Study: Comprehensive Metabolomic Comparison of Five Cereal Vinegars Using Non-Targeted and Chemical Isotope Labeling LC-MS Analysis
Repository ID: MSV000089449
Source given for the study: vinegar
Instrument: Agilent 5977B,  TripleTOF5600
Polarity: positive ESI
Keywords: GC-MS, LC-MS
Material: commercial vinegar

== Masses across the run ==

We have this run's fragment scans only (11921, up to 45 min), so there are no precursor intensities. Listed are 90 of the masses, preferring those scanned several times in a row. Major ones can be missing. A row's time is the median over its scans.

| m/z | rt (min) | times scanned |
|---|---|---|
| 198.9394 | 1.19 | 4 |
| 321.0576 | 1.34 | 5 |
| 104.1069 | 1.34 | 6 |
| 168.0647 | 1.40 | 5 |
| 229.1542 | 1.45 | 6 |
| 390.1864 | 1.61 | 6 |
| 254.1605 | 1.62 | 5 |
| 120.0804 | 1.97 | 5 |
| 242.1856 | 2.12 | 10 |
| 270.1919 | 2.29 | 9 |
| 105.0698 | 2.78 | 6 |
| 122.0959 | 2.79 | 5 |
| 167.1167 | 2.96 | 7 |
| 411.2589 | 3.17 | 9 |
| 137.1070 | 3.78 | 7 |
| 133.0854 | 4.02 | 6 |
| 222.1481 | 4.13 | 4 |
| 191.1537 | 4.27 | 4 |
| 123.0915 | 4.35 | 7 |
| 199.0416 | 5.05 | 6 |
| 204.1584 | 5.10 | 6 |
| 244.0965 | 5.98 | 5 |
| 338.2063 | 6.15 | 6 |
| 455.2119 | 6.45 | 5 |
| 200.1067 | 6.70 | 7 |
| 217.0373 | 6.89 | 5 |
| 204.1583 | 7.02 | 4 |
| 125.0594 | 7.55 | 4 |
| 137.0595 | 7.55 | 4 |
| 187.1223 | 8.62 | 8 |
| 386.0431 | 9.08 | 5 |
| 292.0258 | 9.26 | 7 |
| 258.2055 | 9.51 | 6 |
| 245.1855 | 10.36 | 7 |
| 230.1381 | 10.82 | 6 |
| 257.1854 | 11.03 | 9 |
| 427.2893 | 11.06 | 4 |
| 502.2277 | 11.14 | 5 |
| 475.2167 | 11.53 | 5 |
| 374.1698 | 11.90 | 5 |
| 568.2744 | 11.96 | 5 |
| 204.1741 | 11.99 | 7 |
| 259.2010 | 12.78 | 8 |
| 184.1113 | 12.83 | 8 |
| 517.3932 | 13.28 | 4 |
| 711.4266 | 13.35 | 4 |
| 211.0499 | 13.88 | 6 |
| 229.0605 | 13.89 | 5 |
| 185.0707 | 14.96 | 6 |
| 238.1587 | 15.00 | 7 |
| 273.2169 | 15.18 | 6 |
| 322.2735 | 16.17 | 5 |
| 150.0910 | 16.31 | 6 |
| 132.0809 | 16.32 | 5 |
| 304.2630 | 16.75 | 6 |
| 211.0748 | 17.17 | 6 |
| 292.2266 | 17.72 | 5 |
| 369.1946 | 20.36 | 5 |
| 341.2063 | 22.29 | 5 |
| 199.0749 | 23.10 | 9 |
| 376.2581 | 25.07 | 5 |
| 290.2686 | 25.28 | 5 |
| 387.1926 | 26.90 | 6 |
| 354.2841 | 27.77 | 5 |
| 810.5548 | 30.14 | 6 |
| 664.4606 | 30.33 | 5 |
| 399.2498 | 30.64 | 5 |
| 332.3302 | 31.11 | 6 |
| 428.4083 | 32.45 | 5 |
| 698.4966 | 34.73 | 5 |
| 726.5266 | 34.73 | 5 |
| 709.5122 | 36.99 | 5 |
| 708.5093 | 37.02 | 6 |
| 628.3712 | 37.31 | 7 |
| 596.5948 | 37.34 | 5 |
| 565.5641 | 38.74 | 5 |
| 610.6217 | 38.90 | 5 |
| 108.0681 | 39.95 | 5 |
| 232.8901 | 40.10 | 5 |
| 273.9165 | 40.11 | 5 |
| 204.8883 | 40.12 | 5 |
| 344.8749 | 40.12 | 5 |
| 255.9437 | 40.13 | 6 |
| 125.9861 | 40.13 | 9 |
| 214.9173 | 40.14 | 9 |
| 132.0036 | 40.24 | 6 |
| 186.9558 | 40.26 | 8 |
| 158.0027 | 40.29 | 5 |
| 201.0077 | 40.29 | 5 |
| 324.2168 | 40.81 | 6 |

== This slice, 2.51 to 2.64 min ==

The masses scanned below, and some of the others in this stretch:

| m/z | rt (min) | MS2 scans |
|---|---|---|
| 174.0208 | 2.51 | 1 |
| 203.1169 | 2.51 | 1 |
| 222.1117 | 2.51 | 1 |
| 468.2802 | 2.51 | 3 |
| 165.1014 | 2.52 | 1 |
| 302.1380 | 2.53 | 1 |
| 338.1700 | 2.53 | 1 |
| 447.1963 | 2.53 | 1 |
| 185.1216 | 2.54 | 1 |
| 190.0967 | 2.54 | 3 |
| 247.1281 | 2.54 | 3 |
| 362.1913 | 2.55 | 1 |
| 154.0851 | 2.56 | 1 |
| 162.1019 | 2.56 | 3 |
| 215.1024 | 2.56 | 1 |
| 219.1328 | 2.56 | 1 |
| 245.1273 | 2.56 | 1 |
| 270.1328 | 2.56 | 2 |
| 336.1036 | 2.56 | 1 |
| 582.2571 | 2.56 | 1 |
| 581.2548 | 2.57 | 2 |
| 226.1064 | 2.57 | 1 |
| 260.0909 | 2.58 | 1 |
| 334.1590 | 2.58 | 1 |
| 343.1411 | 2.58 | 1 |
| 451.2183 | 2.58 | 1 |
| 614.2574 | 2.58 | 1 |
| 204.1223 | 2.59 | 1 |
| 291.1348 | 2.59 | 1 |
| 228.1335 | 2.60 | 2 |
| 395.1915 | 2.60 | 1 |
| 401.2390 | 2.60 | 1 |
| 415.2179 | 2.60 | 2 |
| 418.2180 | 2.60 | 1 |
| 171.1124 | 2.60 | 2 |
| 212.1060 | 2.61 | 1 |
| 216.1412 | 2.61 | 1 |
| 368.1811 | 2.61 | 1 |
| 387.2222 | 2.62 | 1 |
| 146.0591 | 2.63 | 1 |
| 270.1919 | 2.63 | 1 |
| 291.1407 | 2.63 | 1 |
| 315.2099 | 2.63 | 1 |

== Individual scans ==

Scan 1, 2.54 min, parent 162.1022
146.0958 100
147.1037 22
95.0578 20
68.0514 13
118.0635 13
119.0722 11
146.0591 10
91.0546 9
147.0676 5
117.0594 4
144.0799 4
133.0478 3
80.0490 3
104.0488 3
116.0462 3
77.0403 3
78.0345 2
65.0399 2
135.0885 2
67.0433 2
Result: Composition C9H12N3+; not identified further. Possibly formed in the source. Some main peaks are unassigned, so the spectrum may be mixed.

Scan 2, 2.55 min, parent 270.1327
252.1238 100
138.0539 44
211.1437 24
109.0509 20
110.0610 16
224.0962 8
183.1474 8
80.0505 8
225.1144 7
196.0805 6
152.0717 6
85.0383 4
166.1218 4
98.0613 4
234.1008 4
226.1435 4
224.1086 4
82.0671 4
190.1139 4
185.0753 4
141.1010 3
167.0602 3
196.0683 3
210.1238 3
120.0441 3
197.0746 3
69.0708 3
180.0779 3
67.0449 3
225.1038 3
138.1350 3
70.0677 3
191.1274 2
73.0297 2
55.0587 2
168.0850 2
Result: Composition C13H20NO5+; not identified further. Another ion of the same compound would help confirm this. (p = 0.95).
Peak assignments:
- 80.0505 C5H6N+
- 110.0610 C6H8NO+
- 138.0539 C7H8NO2+
- 152.0717 C8H10NO2+
- 166.1218 C10H16NO+
- 252.1238 C13H18NO4+

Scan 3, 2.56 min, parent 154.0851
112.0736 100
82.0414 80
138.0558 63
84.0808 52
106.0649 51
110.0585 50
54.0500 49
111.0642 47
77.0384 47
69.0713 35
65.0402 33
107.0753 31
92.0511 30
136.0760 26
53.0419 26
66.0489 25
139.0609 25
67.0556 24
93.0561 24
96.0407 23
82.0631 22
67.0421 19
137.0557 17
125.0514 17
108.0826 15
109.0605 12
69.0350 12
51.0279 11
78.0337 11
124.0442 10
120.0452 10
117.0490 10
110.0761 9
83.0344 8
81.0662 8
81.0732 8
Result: Neutral losses: H2O to 136.0760. Low-mass fragments fit 106.0649 C7H8N+, 84.0808 C5H10N+, 78.0337 C5H4N+, 77.0384 C6H5+. Formula: undetermined. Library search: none.

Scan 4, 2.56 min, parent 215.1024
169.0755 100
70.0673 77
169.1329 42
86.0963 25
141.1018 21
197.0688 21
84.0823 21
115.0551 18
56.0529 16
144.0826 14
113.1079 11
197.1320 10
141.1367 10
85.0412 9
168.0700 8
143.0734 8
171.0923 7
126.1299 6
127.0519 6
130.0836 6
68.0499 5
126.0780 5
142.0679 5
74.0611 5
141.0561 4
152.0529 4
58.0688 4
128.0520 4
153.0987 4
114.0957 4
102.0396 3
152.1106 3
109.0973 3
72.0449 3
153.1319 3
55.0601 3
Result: Best ion formula, uncertain: C9H15N2O4+. Some main peaks are unassigned, so the spectrum may be mixed.

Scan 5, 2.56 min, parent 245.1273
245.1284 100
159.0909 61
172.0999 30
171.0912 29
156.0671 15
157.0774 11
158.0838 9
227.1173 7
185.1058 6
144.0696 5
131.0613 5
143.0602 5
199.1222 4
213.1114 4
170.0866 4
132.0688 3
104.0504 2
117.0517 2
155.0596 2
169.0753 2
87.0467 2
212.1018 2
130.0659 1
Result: Composition C14H17N2O2+; not identified further. (p = 0.99).
Peak assignments:
- 131.0613 C8H7N2+
- 143.0602 C9H7N2+
- 158.0838 C10H10N2+•
- 159.0909 C10H11N2+
- 171.0912 C11H11N2+
- 172.0999 C11H12N2+•
- 199.1222 C13H15N2+
- 227.1173 C14H15N2O+
- 245.1284 C14H17N2O2+ precursor

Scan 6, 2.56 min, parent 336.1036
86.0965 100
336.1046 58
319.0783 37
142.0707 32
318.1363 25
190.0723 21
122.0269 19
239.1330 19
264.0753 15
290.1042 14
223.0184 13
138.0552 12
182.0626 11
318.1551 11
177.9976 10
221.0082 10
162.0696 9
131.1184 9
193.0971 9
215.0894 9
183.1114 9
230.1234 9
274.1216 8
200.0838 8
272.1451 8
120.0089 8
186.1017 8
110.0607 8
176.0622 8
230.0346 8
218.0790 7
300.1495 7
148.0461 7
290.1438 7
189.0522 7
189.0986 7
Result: Best ion formula, uncertain: C12H22N3O4S2+. (p = 0.51).
Peak assignments:
- 86.0965 C5H12N+
- 110.0607 C6H8NO+
- 122.0269 C3H8NO2S+
- 131.1184 C6H15N2O+
- 138.0552 C7H8NO2+
- 162.0696 C5H12N3OS+
- 182.0626 C9H12NOS+
- 186.1017 C11H12N3+
- 189.0522 C7H13N2S2+
- 190.0723 C8H16NS2+
- 193.0971 C10H13N2O2+
- 218.0790 C8H16N3S2+
- 221.0082 C11H9OS2+
- 274.1216 C11H20N3O3S+
- 319.0783 C12H19N2O4S2+
- 336.1046 C12H22N3O4S2+ precursor

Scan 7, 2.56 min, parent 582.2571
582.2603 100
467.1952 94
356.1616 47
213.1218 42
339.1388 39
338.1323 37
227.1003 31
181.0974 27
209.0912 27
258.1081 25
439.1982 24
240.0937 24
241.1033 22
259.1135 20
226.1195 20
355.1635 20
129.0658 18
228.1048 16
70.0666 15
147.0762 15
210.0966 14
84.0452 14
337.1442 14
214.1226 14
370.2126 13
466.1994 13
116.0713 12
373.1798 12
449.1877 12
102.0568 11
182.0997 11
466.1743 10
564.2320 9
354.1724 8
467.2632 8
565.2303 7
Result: C25H37N6O10+; most likely C25H36N6O10 as [M+H]+. No structure assigned. The selected precursor is its M+1 isotope peak. (p = 0.78)

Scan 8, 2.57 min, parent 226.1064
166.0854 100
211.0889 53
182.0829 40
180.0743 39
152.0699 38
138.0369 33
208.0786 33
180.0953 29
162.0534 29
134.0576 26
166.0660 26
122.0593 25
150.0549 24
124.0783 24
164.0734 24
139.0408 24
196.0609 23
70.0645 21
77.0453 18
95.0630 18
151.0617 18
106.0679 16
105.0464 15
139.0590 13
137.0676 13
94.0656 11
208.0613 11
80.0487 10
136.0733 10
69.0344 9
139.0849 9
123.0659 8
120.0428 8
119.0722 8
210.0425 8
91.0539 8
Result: C11H16NO4+; most likely C11H15NO4 as [M+H]+. No structure assigned.

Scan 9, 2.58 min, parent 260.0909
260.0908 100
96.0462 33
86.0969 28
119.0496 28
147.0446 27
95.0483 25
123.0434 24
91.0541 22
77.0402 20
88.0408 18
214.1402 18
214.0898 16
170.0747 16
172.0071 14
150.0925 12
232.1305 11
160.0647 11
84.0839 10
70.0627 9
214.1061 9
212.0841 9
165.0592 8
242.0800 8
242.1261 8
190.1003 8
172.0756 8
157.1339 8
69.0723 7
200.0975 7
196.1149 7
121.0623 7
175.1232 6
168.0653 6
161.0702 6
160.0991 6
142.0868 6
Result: C14H14NO4+; most likely C14H13NO4 as [M+H]+. No structure assigned.

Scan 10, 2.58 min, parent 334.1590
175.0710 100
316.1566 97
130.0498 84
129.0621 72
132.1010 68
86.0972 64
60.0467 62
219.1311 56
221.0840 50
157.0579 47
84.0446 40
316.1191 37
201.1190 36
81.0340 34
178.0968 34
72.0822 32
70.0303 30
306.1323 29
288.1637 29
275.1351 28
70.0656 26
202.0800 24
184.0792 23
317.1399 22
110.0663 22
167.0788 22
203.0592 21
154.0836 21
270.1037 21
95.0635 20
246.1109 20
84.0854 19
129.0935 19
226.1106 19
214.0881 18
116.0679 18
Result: Low-mass fragments fit 130.0498 C5H8NO3+, 86.0972 C5H12N+, 84.0446 C4H6NO+, 81.0340 C5H5O+, 70.0656 C4H8N+. Formula: undetermined. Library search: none.

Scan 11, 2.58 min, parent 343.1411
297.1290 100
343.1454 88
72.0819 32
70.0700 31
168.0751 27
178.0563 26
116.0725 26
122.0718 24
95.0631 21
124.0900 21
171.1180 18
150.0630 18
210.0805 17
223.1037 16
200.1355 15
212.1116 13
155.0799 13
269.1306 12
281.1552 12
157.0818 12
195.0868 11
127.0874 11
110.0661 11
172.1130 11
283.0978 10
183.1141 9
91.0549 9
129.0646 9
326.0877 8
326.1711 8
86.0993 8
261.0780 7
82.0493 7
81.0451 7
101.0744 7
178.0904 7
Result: Low-mass fragments fit 172.1130 C12H14N+, 171.1180 C13H15+, 127.0874 C6H11N2O+, 91.0549 C7H7+, 81.0451 C4H5N2+, 72.0819 C4H10N+. Formula: undetermined. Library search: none.

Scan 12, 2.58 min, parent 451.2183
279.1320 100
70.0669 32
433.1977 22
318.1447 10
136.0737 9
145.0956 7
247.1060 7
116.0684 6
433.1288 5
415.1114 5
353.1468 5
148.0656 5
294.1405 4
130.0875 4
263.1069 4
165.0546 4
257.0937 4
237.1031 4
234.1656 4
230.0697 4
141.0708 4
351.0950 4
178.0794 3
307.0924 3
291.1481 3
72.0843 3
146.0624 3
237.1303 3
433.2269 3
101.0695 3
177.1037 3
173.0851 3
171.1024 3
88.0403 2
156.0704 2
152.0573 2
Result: Best ion formula, uncertain: C21H31N4O7+. (p = 0.57).
Structure candidates for C21H30N4O7 [M+H]+, most likely first:
- CC(N)C(=O)NC(C(=O)NC(Cc1ccc(O)cc1)C(=O)N1CCCC1C(=O)O)C(C)O, p=0.20
- CC(NC(=O)C(N)C(C)O)C(=O)N1CCCC1C(=O)NC(Cc1ccc(O)cc1)C(=O)O (in silico), p=0.03
- something else, p=0.77
Peak assignments:
- 165.0546 C9H9O3+
- 257.0937 C14H13N2O3+
- 263.1069 C18H15O2+
- 318.1447 C16H20N3O4+
- 353.1468 C15H21N4O6+

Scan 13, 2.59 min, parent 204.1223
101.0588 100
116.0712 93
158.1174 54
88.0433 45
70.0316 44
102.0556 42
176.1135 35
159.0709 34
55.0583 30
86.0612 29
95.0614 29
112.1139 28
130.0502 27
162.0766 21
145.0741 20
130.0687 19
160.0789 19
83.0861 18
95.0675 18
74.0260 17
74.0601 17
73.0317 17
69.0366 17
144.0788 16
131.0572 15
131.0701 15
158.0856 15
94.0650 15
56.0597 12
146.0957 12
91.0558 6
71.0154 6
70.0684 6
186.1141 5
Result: Composition C9H18NO4+; not identified further. (p = 0.99). Class: Carboxylic acids and derivatives.
Peak assignments:
- 74.0601 C3H8NO+
- 83.0861 C6H11+
- 86.0612 C4H8NO+
- 94.0650 C6H8N+
- 101.0588 C5H9O2+
- 102.0556 C4H8NO2+
- 116.0712 C5H10NO2+
- 130.0502 C5H8NO3+
- 131.0701 C6H11O3+
- 158.1174 C8H16NO2+
- 162.0766 C6H12NO4+

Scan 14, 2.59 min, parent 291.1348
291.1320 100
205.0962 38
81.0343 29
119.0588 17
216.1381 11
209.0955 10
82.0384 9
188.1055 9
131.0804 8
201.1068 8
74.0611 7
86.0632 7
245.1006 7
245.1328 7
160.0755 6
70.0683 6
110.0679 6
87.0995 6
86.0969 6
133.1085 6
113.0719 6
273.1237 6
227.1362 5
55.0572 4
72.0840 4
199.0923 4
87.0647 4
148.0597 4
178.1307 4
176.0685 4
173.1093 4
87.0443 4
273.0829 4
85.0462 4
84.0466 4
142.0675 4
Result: Best ion formula, uncertain: C15H19N2O4+. This spectrum alone may not be enough to confirm it. (p = 0.61).
Peak assignments:
- 74.0611 C3H8NO+
- 81.0343 C5H5O+
- 86.0969 C5H12N+
- 87.0443 C4H7O2+
- 113.0719 C5H9N2O+
- 131.0804 C5H11N2O2+
- 148.0597 C5H10NO4+
- 160.0755 C10H10NO+
- 205.0962 C11H13N2O2+
- 216.1381 C14H18NO+
- 273.1237 C15H17N2O3+
- 291.1320 C15H19N2O4+ precursor

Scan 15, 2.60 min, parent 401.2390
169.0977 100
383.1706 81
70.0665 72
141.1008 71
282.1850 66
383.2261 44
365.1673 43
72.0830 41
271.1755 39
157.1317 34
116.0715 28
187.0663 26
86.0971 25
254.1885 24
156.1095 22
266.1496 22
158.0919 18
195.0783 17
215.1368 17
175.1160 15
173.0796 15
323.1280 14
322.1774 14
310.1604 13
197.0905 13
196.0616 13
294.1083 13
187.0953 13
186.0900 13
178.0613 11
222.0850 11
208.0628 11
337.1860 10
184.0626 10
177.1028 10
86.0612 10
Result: Low-mass fragments fit 116.0715 C5H10NO2+, 86.0971 C5H12N+, 86.0612 C4H8NO+. Formula: undetermined. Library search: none.

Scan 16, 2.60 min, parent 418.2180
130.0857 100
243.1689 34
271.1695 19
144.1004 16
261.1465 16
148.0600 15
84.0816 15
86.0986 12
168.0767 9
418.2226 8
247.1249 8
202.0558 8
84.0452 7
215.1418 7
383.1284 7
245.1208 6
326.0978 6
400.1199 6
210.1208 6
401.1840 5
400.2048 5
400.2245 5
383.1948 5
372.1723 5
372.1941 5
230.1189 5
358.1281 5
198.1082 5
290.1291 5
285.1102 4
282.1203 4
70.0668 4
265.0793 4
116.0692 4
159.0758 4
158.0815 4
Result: Low-mass fragments fit 84.0816 C5H10N+, 84.0452 C4H6NO+. Formula: undetermined. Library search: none.

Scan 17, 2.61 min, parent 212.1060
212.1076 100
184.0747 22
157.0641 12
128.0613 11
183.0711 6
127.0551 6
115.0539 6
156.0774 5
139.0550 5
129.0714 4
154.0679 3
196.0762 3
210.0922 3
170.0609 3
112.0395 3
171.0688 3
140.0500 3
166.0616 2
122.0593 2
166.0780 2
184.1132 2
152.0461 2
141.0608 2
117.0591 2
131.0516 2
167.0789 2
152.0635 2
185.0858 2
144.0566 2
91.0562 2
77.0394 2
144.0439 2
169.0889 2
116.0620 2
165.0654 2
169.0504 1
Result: C14H14NO+ fits the precursor's mass; [M+H]+ of C14H13NO. Structure not assigned.
Peak assignments:
- 77.0394 C6H5+
- 115.0539 C9H7+
- 122.0593 C7H8NO+
- 127.0551 C10H7+
- 128.0613 C10H8+•
- 139.0550 C11H7+
- 140.0500 C10H6N+
- 144.0439 C9H6NO+
- 157.0641 C11H9O+
- 166.0780 C13H10+•
- 170.0609 C11H8NO+
- 171.0688 C11H9NO+•
- 184.0747 C12H10NO+
- 184.1132 C13H14N+
- 196.0762 C13H10NO+
- 212.1076 C14H14NO+ precursor

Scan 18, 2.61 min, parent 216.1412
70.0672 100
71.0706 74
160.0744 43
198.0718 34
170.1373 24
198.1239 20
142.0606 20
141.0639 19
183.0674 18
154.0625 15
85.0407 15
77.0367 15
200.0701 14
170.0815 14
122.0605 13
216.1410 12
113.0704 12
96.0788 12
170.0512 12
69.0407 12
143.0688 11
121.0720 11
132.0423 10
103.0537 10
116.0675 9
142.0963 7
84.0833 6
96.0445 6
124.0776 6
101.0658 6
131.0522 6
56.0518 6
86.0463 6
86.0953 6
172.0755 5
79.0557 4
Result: Best ion formula, uncertain: C10H19N2O3+. The selected precursor is its M+1 isotope peak.

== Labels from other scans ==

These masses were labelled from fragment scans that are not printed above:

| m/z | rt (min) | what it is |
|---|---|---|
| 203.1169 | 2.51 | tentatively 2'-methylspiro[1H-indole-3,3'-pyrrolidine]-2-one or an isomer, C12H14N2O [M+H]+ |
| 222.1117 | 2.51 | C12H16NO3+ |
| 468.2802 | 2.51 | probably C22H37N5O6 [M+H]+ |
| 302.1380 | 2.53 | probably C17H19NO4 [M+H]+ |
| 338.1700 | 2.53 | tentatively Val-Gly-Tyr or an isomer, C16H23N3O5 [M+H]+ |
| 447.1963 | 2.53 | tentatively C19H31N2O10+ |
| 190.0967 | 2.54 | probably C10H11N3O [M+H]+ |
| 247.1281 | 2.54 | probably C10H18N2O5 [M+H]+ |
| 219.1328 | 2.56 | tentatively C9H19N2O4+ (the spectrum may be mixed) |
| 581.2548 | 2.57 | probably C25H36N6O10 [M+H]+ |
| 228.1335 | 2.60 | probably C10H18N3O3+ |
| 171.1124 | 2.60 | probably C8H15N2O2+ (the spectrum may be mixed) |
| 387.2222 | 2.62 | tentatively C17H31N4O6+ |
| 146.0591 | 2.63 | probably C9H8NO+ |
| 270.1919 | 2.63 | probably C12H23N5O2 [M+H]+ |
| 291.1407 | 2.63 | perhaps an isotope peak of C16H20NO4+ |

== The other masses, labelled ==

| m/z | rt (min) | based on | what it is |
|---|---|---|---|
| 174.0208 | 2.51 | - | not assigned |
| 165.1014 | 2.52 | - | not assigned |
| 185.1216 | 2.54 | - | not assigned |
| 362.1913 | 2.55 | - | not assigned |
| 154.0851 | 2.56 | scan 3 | not assigned |
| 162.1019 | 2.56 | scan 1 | probably C9H12N3+ (the spectrum may be mixed) |
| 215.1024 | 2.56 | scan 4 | tentatively C9H15N2O4+ (the spectrum may be mixed) |
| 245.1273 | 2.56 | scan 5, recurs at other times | C14H17N2O2+ (perhaps background, or a peak's tail) |
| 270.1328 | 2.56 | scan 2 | probably C13H20NO5+ |
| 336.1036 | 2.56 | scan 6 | tentatively C12H22N3O4S2+ |
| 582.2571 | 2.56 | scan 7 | perhaps an isotope peak of C25H37N6O10+ |
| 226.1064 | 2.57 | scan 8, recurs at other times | probably C11H15NO4 [M+H]+ (perhaps background, or a peak's tail) |
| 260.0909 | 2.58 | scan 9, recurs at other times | probably C14H13NO4 [M+H]+ (perhaps background, or a peak's tail) |
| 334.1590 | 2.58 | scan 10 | not assigned |
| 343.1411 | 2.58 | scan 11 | not assigned |
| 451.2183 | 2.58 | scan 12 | tentatively C21H31N4O7+ |
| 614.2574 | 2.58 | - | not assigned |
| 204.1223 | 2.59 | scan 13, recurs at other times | C9H18NO4+ (perhaps background, or a peak's tail) |
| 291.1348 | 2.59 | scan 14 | tentatively C15H19N2O4+ |
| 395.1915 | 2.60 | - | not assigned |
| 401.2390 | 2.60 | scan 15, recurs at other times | not assigned (perhaps background, or a peak's tail) |
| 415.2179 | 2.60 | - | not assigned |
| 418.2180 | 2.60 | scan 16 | not assigned |
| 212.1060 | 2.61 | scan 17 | probably C14H13NO [M+H]+ |
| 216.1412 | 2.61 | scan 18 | perhaps an isotope peak of C10H19N2O3+ |
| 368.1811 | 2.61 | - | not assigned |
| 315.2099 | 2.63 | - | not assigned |